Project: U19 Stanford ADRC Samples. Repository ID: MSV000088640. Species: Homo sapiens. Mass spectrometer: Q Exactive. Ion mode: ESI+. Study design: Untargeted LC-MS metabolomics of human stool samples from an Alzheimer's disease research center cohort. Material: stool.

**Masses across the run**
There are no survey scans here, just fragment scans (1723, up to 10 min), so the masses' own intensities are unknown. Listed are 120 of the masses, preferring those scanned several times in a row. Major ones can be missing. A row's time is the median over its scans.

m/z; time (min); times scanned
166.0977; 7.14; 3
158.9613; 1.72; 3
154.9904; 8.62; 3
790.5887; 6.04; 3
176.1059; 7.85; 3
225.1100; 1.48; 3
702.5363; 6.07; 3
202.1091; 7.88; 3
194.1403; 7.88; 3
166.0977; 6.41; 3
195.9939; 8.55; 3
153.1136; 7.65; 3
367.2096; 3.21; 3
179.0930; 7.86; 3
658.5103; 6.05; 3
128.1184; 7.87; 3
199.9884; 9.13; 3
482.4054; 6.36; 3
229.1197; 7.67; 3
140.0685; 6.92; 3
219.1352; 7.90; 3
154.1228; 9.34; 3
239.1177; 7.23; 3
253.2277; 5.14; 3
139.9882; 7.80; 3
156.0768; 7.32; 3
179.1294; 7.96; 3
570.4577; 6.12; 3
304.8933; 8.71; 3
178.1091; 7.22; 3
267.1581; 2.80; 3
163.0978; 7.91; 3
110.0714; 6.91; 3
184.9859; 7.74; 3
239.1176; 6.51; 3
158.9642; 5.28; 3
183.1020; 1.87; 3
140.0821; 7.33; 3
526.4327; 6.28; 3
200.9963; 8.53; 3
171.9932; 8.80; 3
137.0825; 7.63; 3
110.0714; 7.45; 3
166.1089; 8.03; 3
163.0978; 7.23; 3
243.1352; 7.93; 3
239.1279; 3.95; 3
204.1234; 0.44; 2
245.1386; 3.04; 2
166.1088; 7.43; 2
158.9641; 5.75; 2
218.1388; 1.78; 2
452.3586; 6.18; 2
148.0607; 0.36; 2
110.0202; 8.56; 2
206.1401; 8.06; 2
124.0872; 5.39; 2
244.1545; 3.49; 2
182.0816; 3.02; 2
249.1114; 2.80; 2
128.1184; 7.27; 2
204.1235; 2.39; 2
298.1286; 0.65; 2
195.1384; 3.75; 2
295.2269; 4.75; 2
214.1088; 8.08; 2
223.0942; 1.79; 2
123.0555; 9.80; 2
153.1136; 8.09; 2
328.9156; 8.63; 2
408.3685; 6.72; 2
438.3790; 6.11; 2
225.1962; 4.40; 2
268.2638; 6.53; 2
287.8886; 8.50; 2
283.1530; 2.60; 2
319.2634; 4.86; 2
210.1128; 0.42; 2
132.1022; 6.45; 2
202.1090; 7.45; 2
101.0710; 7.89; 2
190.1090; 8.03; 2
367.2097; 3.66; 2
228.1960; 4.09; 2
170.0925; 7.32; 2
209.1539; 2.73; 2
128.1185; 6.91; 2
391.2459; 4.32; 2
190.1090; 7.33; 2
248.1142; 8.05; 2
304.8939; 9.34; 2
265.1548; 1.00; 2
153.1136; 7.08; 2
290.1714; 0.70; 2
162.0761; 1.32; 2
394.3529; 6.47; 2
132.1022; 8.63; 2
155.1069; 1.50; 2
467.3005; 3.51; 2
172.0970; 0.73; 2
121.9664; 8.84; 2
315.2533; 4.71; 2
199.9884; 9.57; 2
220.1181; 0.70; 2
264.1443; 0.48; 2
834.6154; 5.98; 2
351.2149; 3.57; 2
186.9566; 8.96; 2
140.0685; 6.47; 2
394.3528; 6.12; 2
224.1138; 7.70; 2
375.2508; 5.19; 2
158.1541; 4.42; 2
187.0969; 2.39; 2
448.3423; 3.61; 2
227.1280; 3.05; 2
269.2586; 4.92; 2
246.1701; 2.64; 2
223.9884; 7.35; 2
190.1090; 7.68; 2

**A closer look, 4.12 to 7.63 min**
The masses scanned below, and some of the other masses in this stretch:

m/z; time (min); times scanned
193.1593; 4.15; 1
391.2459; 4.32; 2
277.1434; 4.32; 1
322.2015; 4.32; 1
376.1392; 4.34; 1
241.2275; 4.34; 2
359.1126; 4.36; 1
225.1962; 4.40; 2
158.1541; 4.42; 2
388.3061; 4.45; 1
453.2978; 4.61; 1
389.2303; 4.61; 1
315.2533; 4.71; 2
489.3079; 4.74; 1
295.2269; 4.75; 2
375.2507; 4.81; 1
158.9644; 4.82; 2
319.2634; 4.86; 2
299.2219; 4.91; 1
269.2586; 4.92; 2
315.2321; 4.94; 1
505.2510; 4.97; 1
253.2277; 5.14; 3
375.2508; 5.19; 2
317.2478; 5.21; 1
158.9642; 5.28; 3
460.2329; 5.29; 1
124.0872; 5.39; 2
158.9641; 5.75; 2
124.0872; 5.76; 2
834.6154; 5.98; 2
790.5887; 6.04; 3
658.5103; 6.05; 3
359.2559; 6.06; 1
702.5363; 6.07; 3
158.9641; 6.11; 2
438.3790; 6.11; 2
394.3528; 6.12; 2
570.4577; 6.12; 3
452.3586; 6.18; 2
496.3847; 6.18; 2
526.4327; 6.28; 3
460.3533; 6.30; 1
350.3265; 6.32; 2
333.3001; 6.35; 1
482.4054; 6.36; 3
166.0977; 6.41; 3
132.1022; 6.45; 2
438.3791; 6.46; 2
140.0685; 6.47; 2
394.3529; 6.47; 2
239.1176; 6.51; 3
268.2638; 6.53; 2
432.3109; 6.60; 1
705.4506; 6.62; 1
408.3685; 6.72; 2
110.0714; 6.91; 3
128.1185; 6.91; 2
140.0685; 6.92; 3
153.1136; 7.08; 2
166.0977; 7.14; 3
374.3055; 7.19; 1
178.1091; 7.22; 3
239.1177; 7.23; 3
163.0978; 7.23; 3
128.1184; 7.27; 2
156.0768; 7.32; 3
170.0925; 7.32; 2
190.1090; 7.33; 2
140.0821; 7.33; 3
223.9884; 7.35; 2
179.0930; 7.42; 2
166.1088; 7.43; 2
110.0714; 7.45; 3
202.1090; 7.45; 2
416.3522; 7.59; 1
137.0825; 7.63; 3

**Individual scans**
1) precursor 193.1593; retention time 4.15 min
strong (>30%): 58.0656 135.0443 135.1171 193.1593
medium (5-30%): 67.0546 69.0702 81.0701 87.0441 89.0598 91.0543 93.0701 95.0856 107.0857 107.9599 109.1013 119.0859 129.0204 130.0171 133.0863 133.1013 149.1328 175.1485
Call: Ion formula C13H21O+; adduct and structure open. May be an in-source fragment.
Annotated peaks:
  67.0546 = C5H7+
  69.0702 = C5H9+
  81.0701 = C6H9+
  91.0543 = C7H7+
  93.0701 = C7H9+
  95.0856 = C7H11+ (C6H10O lost)
  107.0857 = C8H11+ (C5H10O lost)
  109.1013 = C8H13+ (C5H8O lost)
  119.0859 = C9H11+ (C4H10O lost)
  133.1013 = C10H13+ (C3H8O lost)
  135.1171 = C10H15+ (C3H6O lost)
  149.1328 = C11H17+ (C2H4O lost)
  175.1485 = C13H19+ (H2O lost)
  193.1593 = precursor

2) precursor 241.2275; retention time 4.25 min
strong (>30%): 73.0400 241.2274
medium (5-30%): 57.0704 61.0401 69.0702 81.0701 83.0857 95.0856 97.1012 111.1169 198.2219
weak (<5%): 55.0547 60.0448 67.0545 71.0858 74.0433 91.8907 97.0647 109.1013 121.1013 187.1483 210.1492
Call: C14H29N2O+; most likely C14H28N2O as [M+H]+. No structure assigned.
Annotated peaks:
  55.0547 = C4H7+
  57.0704 = C4H9+
  69.0702 = C5H9+
  71.0858 = C5H11+
  73.0400 = C2H5N2O+
  81.0701 = C6H9+
  83.0857 = C6H11+
  95.0856 = C7H11+
  97.1012 = C7H13+
  109.1013 = C8H13+
  111.1169 = C8H15+
  198.2219 = C13H28N+ (HNCO lost)
  241.2274 = precursor
Chance of each structure for C14H28N2O [M+H]+:
  4-undecylimidazolidin-2-one, CCCCCCCCCCCC1CNC(=O)N1, p=0.08
  5,5-dipentyl-1,3-diazinan-2-one, CCCCCC1(CCCCC)CNC(=O)NC1, p=0.07
  4,5,6-tri(propan-2-yl)-1,3-diazepan-2-one, CC(C)C1CNC(=O)NC(C(C)C)C1C(C)C, p=0.04
  CCCCCC1(CCCCC)CCNC(=O)N1 (in silico), p=0.03
  other, p=0.78

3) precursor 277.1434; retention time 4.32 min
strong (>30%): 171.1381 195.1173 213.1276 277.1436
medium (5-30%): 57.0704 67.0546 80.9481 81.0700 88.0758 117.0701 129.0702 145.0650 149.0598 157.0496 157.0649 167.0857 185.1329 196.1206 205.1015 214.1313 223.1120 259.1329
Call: Ion formula C16H21O4+; adduct and structure open.
Annotated peaks:
  57.0704 = C4H9+
  67.0546 = C5H7+
  81.0700 = C6H9+
  117.0701 = C9H9+
  129.0702 = C10H9+
  145.0650 = C10H9O+
  149.0598 = C9H9O2+
  157.0496 = C7H9O4+
  157.0649 = C11H9O+
  167.0857 = C13H11+
  185.1329 = C14H17+ (C2H4O4 lost)
  195.1173 = C15H15+
  205.1015 = C16H13+
  213.1276 = C15H17O+ (CH2O2 + H2O lost)
  223.1120 = C16H15O+ (3 H2O lost)
  259.1329 = C16H19O3+ (H2O lost)
  277.1436 = precursor

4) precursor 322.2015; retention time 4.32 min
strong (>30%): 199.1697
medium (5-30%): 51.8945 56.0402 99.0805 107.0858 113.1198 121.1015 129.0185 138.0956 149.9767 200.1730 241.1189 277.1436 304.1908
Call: Ion formula C18H28NO4+; adduct and structure open.
Annotated peaks:
  99.0805 = C6H11O+
  107.0858 = C8H11+
  121.1015 = C9H13+
  129.0185 = C5H5O4+
  199.1697 = C12H23O2+
  277.1436 = C16H21O4+ (C2H7N lost)
  304.1908 = C18H26NO3+ (H2O lost)

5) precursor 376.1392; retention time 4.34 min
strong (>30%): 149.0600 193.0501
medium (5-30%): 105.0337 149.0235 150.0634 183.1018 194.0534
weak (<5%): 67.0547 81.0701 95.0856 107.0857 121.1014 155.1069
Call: C19H22NO7+; most likely C19H18O7 as [M+NH4]+. No structure assigned.
Annotated peaks:
  105.0337 = C7H5O+
  149.0235 = C8H5O3+
  149.0600 = C9H9O2+
  183.1018 = C10H15O3+
  193.0501 = C10H9O4+

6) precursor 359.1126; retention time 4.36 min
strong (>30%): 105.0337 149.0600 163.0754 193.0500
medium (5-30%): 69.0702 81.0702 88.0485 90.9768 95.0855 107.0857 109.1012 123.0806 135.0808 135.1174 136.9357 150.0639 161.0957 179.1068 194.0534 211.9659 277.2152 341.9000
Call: Comes out with scan 5, and together they fit one molecule, C19H18O7, as [M+NH4]+ there and [M+H]+ here. So this ion is probably C19H19O7+.
Annotated peaks:
  69.0702 = C5H9+
  81.0702 = C6H9+
  95.0855 = C7H11+
  105.0337 = C7H5O+
  107.0857 = C8H11+
  109.1012 = C8H13+
  123.0806 = C8H11O+
  135.0808 = C9H11O+
  149.0600 = C9H9O2+
  161.0957 = C11H13O+
  163.0754 = C10H11O2+
  179.1068 = C11H15O2+
  193.0500 = C10H9O4+

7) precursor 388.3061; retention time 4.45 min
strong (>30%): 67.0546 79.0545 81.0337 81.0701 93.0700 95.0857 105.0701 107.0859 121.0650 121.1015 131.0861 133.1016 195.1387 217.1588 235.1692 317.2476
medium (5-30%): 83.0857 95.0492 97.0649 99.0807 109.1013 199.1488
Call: C21H42NO5+; most likely C21H38O5 as [M+NH4]+. No structure assigned. Likely class: Fatty Acyls.
Annotated peaks:
  67.0546 = C5H7+
  79.0545 = C6H7+
  81.0337 = C5H5O+
  81.0701 = C6H9+
  83.0857 = C6H11+
  93.0700 = C7H9+
  95.0492 = C6H7O+
  95.0857 = C7H11+
  97.0649 = C6H9O+
  99.0807 = C6H11O+
  105.0701 = C8H9+
  107.0859 = C8H11+
  109.1013 = C8H13+
  121.0650 = C8H9O+
  121.1015 = C9H13+
  131.0861 = C10H11+
  133.1016 = C10H13+
  195.1387 = C12H19O2+
  199.1488 = C15H19+
  317.2476 = C21H33O2+

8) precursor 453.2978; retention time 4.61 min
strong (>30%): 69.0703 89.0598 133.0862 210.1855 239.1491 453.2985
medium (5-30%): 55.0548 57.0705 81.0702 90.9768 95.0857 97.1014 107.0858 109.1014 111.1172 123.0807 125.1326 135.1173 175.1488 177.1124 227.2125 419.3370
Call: Small ions: 135.1173 C10H15+, 133.0862 C6H13O3+, 125.1326 C9H17+, 123.0807 C8H11O+, 111.1172 C8H15+, 109.1014 C8H13+, 107.0858 C8H11+, 97.1014 C7H13+, 95.0857 C7H11+, 89.0598 C4H9O2+, 81.0702 C6H9+, 69.0703 C5H9+, 57.0705 C4H9+, 55.0548 C4H7+. Commonly read as 133.0862 (polyethylene glycol unit), 89.0598 (polyethylene glycol unit), though other structures fit. Tentative formulas, best first: C24H41N2O6+, score 0.11.

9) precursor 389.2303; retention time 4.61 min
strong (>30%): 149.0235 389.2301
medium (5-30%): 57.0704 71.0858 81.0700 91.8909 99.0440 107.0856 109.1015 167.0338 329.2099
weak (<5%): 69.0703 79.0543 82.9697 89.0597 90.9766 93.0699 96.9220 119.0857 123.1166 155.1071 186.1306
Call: Best ion formula, uncertain: C21H34NaO5+. A better scan would help confirm this.
Annotated peaks:
  57.0704 = C4H9+
  71.0858 = C5H11+
  81.0700 = C6H9+
  99.0440 = C5H7O2+
  107.0856 = C8H11+
  109.1015 = C8H13+
  119.0857 = C9H11+
  149.0235 = C8H5O3+
  155.1071 = C9H15O2+
  167.0338 = C8H7O4+
  329.2099 = C19H30NaO3+ (C2H4O2 lost)
  389.2301 = precursor

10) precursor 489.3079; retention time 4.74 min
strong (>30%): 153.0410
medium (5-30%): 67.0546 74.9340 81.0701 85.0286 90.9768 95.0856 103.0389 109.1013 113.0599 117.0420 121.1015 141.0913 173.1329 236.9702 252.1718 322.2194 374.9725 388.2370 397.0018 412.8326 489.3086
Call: Best ion formula, uncertain: C26H41N4O5+.
Annotated peaks:
  67.0546 = C5H7+
  81.0701 = C6H9+
  85.0286 = C4H5O2+
  95.0856 = C7H11+
  103.0389 = C4H7O3+
  109.1013 = C8H13+
  113.0599 = C6H9O2+
  121.1015 = C9H13+
  141.0913 = C8H13O2+
  153.0410 = C5H5N4O2+
  173.1329 = C13H17+
  252.1718 = C13H22N3O2+
  489.3086 = precursor

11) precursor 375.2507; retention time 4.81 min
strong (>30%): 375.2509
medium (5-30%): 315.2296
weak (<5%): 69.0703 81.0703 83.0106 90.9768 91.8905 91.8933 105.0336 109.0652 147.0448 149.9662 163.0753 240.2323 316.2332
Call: C21H36NaO4+; most likely C21H36O4 as [M+Na]+. No structure assigned.
Annotated peaks:
  69.0703 = C5H9+
  83.0106 = C2H4NaO2+
  109.0652 = C7H9O+
  163.0753 = C10H11O2+
  315.2296 = C19H32NaO2+ (C2H4O2 lost)
  375.2509 = precursor

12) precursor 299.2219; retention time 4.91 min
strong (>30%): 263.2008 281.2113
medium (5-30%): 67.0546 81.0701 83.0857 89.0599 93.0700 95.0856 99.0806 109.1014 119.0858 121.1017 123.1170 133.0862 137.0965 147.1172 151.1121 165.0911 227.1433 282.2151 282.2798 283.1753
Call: C17H31O4+; most likely C17H30O4 as [M+H]+. No structure assigned.
Annotated peaks:
  67.0546 = C5H7+
  81.0701 = C6H9+
  83.0857 = C6H11+
  93.0700 = C7H9+
  95.0856 = C7H11+
  99.0806 = C6H11O+
  109.1014 = C8H13+
  119.0858 = C9H11+
  121.1017 = C9H13+
  123.1170 = C9H15+
  137.0965 = C9H13O+
  147.1172 = C11H15+
  151.1121 = C10H15O+
  263.2008 = C17H27O2+ (2 H2O lost)
  281.2113 = C17H29O3+ (H2O lost)

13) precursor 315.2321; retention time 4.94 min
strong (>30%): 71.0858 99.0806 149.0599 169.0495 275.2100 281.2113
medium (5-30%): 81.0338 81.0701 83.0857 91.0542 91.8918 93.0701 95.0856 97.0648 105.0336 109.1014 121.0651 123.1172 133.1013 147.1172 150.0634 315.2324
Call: Ion formula C21H31O2+; adduct and structure open.
Annotated peaks:
  71.0858 = C5H11+
  81.0338 = C5H5O+
  81.0701 = C6H9+
  83.0857 = C6H11+
  91.0542 = C7H7+
  93.0701 = C7H9+
  95.0856 = C7H11+
  97.0648 = C6H9O+
  99.0806 = C6H11O+
  105.0336 = C7H5O+
  109.1014 = C8H13+
  121.0651 = C8H9O+
  123.1172 = C9H15+
  133.1013 = C10H13+
  147.1172 = C11H15+
  149.0599 = C9H9O2+
  315.2324 = precursor

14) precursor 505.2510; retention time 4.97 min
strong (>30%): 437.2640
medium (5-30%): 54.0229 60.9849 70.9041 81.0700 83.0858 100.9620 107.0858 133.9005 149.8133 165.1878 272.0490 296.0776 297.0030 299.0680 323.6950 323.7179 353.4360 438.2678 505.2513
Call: Small ions: 107.0858 C8H11+, 83.0858 C6H11+, 81.0700 C6H9+.

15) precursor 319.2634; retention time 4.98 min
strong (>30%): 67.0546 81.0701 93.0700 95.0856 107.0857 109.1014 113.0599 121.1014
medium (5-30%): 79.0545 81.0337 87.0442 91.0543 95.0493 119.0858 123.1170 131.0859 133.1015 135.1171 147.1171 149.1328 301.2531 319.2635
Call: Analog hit: FA 20:3 | [M+H-H2O]+ | delta +30.0106 | +CH2O. 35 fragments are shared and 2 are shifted. Ion formula C21H35O2+. The link is tentative.
Annotated peaks:
  67.0546 = C5H7+
  79.0545 = C6H7+
  81.0701 = C6H9+
  91.0543 = C7H7+
  93.0700 = C7H9+
  95.0856 = C7H11+
  107.0857 = C8H11+
  109.1014 = C8H13+
  119.0858 = C9H11+
  121.1014 = C9H13+
  123.1170 = C9H15+
  131.0859 = C10H11+
  133.1015 = C10H13+
  135.1171 = C10H15+
  147.1171 = C11H15+
  149.1328 = C11H17+
  301.2531 = C21H33O+ (H2O lost)
  319.2635 = precursor

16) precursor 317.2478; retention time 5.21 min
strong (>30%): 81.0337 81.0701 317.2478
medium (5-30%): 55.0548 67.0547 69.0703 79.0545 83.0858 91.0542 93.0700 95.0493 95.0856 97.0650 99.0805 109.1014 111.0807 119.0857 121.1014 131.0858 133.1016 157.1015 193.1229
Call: Ion formula C21H33O2+; adduct and structure open.
Annotated peaks:
  55.0548 = C4H7+
  67.0547 = C5H7+
  69.0703 = C5H9+
  79.0545 = C6H7+
  81.0337 = C5H5O+
  81.0701 = C6H9+
  83.0858 = C6H11+
  91.0542 = C7H7+
  93.0700 = C7H9+
  95.0493 = C6H7O+
  95.0856 = C7H11+
  97.0650 = C6H9O+
  99.0805 = C6H11O+
  109.1014 = C8H13+
  111.0807 = C7H11O+
  119.0857 = C9H11+
  121.1014 = C9H13+
  131.0858 = C10H11+
  133.1016 = C10H13+
  157.1015 = C12H13+
  193.1229 = C12H17O2+
  317.2478 = precursor
Chance of each structure for C21H32O2 [M+H]+:
  CCCCCC(=O)C=CC=CCCCCCCCc1ccco1 (in silico), p=0.11
  other, p=0.89

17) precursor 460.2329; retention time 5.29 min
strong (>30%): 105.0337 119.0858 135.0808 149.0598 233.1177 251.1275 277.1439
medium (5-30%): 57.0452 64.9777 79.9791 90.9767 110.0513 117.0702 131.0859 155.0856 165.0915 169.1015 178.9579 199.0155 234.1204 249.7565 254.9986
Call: C25H34NO7+; most likely C25H30O7 as [M+NH4]+. No structure assigned.
Annotated peaks:
  105.0337 = C7H5O+
  117.0702 = C9H9+
  119.0858 = C9H11+
  131.0859 = C10H11+
  135.0808 = C9H11O+
  149.0598 = C9H9O2+
  155.0856 = C12H11+
  165.0915 = C10H13O2+
  169.1015 = C13H13+
  233.1177 = C14H17O3+
  251.1275 = C14H19O4+
  277.1439 = C16H21O4+

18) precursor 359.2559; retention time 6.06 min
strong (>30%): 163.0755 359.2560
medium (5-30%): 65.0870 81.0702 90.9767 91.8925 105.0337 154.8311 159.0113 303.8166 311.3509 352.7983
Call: Ion formula C21H36NaO3+; adduct and structure open. This ion alone may not settle the call.
Annotated peaks:
  81.0702 = C6H9+
  105.0337 = C7H5O+
  163.0755 = C10H11O2+
  359.2560 = precursor

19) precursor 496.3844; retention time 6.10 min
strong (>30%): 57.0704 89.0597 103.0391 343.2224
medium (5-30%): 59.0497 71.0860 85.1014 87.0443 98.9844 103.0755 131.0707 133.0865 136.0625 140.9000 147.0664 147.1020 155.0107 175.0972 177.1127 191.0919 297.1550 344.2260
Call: C25H54NO8+; most likely C25H50O8 as [M+NH4]+. No structure assigned.
Annotated peaks:
  57.0704 = C4H9+
  59.0497 = C3H7O+
  71.0860 = C5H11+
  85.1014 = C6H13+
  87.0443 = C4H7O2+
  89.0597 = C4H9O2+
  103.0391 = C4H7O3+
  103.0755 = C5H11O2+
  131.0707 = C6H11O3+
  133.0865 = C6H13O3+
  147.0664 = C6H11O4+
  147.1020 = C7H15O3+
  175.0972 = C8H15O4+
  177.1127 = C8H17O4+
  191.0919 = C8H15O5+
  297.1550 = C12H25O8+
Chance of each structure for C25H50O8 [M+NH4]+:
  CCCCCCCCCCCCCOCCOCCOCCOCCOCCOCC(=O)O, p=0.09
  CCCCCCCCCCCCCOC(=O)COCCOCCOCCOCCOCCO (in silico), p=0.03
  other, p=0.88

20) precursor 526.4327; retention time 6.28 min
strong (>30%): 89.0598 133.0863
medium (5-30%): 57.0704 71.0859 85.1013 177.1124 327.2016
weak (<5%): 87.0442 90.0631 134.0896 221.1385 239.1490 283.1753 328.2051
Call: C27H60NO8+; most likely C27H56O8 as [M+NH4]+. No structure assigned. Likely class: Organooxygen compounds.
Annotated peaks:
  57.0704 = C4H9+
  71.0859 = C5H11+
  85.1013 = C6H13+
  327.2016 = C14H31O8+
Chance of each structure for C27H56O8 [M+NH4]+:
  CCCCCCCCCCCCCOCCOCCOCCOCCOCCOCCOCCO, p=0.19
  CCCCCCCCCCCC(C)OCCOCCOCCOCCOCCOCCOCCO (in silico), p=0.10
  other, p=0.71

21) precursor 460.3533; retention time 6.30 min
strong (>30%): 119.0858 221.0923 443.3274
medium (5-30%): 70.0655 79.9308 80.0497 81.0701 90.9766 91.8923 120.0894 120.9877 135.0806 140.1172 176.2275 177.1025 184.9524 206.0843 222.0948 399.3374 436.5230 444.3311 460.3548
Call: Ion formula C27H46N3O3+; adduct and structure open.
Annotated peaks:
  70.0655 = C4H8N+
  80.0497 = C5H6N+
  81.0701 = C6H9+
  119.0858 = C9H11+
  135.0806 = C9H11O+
  177.1025 = C10H13N2O+
  221.0923 = C11H13N2O3+
  399.3374 = C26H43N2O+ (CH3NO2 lost)
  443.3274 = C27H43N2O3+ (NH3 lost)
  460.3548 = precursor

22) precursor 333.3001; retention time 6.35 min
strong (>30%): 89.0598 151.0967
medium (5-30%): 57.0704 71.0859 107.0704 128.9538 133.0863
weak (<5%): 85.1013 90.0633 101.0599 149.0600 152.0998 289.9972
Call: [M+H]+ of C19H40O4; a weak lead is 2-[2-(2-tridecoxyethoxy)ethoxy]ethanol, CCCCCCCCCCCCCOCCOCCOCCO or something close to it.
Annotated peaks:
  57.0704 = C4H9+
  71.0859 = C5H11+
  107.0704 = C4H11O3+
  151.0967 = C6H15O4+

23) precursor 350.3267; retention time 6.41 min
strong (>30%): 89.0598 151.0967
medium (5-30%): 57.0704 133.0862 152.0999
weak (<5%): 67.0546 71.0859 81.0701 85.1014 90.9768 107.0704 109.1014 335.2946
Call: Elutes with scan 22, and together they fit one molecule, C19H40O4, as [M+H]+ there and [M+NH4]+ here. That would make the ion C19H44NO4+.
Annotated peaks:
  57.0704 = C4H9+
  151.0967 = C6H15O4+
Chance of each structure for C19H40O4 [M+NH4]+:
  2-[2-(2-tridecoxyethoxy)ethoxy]ethanol, CCCCCCCCCCCCCOCCOCCOCCO, p=0.50
  2-[2-(2-tridecan-2-yloxyethoxy)ethoxy]ethanol, CCCCCCCCCCCC(C)OCCOCCOCCO, p=0.09
  other, p=0.41

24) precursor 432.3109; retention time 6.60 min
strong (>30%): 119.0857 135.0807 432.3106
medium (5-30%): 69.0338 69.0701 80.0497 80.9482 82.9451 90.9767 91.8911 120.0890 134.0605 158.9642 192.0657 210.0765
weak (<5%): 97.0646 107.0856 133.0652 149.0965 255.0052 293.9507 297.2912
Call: Ion formula C26H42NO4+; adduct and structure open.
Annotated peaks:
  69.0338 = C4H5O+
  69.0701 = C5H9+
  80.0497 = C5H6N+
  119.0857 = C9H11+
  134.0605 = C8H8NO+
  135.0807 = C9H11O+
  192.0657 = C10H10NO3+
  210.0765 = C10H12NO4+
  432.3106 = precursor

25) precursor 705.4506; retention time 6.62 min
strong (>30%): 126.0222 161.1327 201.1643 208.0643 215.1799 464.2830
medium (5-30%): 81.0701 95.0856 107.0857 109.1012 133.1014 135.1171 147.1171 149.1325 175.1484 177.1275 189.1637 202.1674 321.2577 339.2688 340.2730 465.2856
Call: Small ions: 161.1327 C12H17+, 149.1325 C11H17+, 147.1171 C11H15+, 135.1171 C10H15+, 133.1014 C10H13+, 109.1012 C8H13+, 107.0857 C8H11+, 95.0856 C7H11+, 81.0701 C6H9+.

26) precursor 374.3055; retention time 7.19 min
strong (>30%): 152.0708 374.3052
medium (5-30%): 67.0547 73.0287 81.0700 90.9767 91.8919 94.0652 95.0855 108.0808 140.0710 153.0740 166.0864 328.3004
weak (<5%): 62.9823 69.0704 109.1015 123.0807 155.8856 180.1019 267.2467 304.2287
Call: Ion formula C24H40NO2+; adduct and structure open.
Annotated peaks:
  67.0547 = C5H7+
  69.0704 = C5H9+
  73.0287 = C3H5O2+
  81.0700 = C6H9+
  94.0652 = C6H8N+
  95.0855 = C7H11+
  108.0808 = C7H10N+
  109.1015 = C8H13+
  123.0807 = C8H11O+
  140.0710 = C7H10NO2+
  152.0708 = C8H10NO2+
  166.0864 = C9H12NO2+
  180.1019 = C10H14NO2+
  328.3004 = C23H38N+ (CH2O2 lost)
  374.3052 = precursor

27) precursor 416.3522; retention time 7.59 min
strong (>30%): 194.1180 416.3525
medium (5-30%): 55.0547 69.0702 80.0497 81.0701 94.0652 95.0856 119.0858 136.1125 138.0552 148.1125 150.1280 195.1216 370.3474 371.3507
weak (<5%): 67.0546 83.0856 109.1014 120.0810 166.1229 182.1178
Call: C27H46NO2+; most likely C27H45NO2 as [M+H]+. No structure assigned.
Annotated peaks:
  55.0547 = C4H7+
  67.0546 = C5H7+
  69.0702 = C5H9+
  80.0497 = C5H6N+
  81.0701 = C6H9+
  83.0856 = C6H11+
  94.0652 = C6H8N+
  95.0856 = C7H11+
  109.1014 = C8H13+
  119.0858 = C9H11+
  120.0810 = C8H10N+
  136.1125 = C9H14N+
  138.0552 = C7H8NO2+
  148.1125 = C10H14N+
  150.1280 = C10H16N+
  166.1229 = C10H16NO+
  182.1178 = C10H16NO2+
  194.1180 = C11H16NO2+
  370.3474 = C26H44N+ (CH2O2 lost)
  416.3525 = precursor

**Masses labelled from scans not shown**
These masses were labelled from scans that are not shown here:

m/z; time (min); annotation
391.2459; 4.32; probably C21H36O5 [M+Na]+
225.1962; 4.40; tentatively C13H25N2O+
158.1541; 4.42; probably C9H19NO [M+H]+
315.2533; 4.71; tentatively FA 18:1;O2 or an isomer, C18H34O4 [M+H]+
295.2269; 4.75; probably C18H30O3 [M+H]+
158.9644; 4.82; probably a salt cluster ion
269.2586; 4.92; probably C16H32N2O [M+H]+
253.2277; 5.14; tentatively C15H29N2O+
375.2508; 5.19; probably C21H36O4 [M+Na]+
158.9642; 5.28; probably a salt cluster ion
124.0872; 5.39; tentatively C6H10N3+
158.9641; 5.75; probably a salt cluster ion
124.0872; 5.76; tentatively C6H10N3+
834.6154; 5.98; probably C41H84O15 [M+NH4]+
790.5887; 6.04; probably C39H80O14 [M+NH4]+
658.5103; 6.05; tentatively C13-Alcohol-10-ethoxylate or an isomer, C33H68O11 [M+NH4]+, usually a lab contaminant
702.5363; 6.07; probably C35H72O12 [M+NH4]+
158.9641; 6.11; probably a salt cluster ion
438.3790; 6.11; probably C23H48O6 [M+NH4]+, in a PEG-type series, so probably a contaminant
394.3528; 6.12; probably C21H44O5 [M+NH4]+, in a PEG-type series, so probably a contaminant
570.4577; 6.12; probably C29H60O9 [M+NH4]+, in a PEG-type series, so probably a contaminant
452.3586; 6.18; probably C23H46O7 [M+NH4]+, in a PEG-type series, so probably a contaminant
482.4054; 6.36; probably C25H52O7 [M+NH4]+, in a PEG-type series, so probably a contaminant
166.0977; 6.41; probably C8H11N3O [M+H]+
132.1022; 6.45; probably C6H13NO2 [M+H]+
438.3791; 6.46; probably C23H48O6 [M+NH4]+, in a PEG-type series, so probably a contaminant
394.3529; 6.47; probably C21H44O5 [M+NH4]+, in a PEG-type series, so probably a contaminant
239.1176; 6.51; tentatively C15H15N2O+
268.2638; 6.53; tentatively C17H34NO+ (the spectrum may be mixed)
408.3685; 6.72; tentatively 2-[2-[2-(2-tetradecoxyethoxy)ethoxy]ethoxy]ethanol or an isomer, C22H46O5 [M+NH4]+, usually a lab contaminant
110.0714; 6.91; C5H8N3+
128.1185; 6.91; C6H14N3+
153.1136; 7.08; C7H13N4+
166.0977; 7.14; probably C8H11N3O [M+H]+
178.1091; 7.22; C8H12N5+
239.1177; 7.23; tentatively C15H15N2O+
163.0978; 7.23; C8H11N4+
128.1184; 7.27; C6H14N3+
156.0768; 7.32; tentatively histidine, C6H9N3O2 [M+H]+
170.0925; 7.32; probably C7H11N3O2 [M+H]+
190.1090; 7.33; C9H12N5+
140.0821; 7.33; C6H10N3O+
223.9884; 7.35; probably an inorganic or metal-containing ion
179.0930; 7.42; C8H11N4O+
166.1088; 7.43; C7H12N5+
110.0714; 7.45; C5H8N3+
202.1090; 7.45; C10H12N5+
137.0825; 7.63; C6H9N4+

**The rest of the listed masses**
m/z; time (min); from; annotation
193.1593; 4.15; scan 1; C13H21O+
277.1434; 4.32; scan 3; C16H21O4+
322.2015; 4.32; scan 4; C18H28NO4+
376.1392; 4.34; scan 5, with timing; probably [M+NH4]+ of the molecule that gives 359.1126 (C19H18O7)
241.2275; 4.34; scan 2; probably C14H28N2O [M+H]+
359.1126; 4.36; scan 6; probably C19H18O7 [M+H]+
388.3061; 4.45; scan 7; probably C21H38O5 [M+NH4]+
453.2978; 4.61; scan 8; unassigned
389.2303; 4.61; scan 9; tentatively C21H34NaO5+
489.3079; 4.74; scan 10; tentatively C26H41N4O5+
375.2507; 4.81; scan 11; probably C21H36O4 [M+Na]+
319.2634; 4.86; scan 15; C21H35O2+
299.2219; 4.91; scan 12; probably C17H30O4 [M+H]+
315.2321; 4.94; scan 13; C21H31O2+
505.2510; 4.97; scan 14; unassigned
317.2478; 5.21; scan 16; C21H33O2+
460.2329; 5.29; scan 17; probably C25H30O7 [M+NH4]+
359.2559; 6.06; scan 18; probably C21H36NaO3+
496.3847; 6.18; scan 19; probably C25H50O8 [M+NH4]+, in a PEG-type series, so probably a contaminant
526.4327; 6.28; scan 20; probably C27H56O8 [M+NH4]+, in a PEG-type series, so probably a contaminant
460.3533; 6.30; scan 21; C27H46N3O3+
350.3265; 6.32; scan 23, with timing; probably [M+NH4]+ of the molecule that gives 333.3001 (tentatively 2-[2-(2-tridecoxyethoxy)ethoxy]ethanol or an isomer), usually a lab contaminant
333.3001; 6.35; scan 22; tentatively 2-[2-(2-tridecoxyethoxy)ethoxy]ethanol or an isomer, C19H40O4 [M+H]+, usually a lab contaminant
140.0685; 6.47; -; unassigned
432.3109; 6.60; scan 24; C26H42NO4+
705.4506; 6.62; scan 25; unassigned
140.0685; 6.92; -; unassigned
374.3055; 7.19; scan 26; C24H40NO2+
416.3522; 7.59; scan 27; probably C27H45NO2 [M+H]+

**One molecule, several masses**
- At 4.36 min, 2 masses probably come from one molecule, C19H18O7: 359.1126 [M+H]+ and 376.1392 [M+NH4]+.
- At 6.35 min, 2 masses probably come from one molecule, tentatively 2-[2-(2-tridecoxyethoxy)ethoxy]ethanol or an isomer (C19H40O4), usually a lab contaminant: 333.3001 [M+H]+ and 350.3265 [M+NH4]+.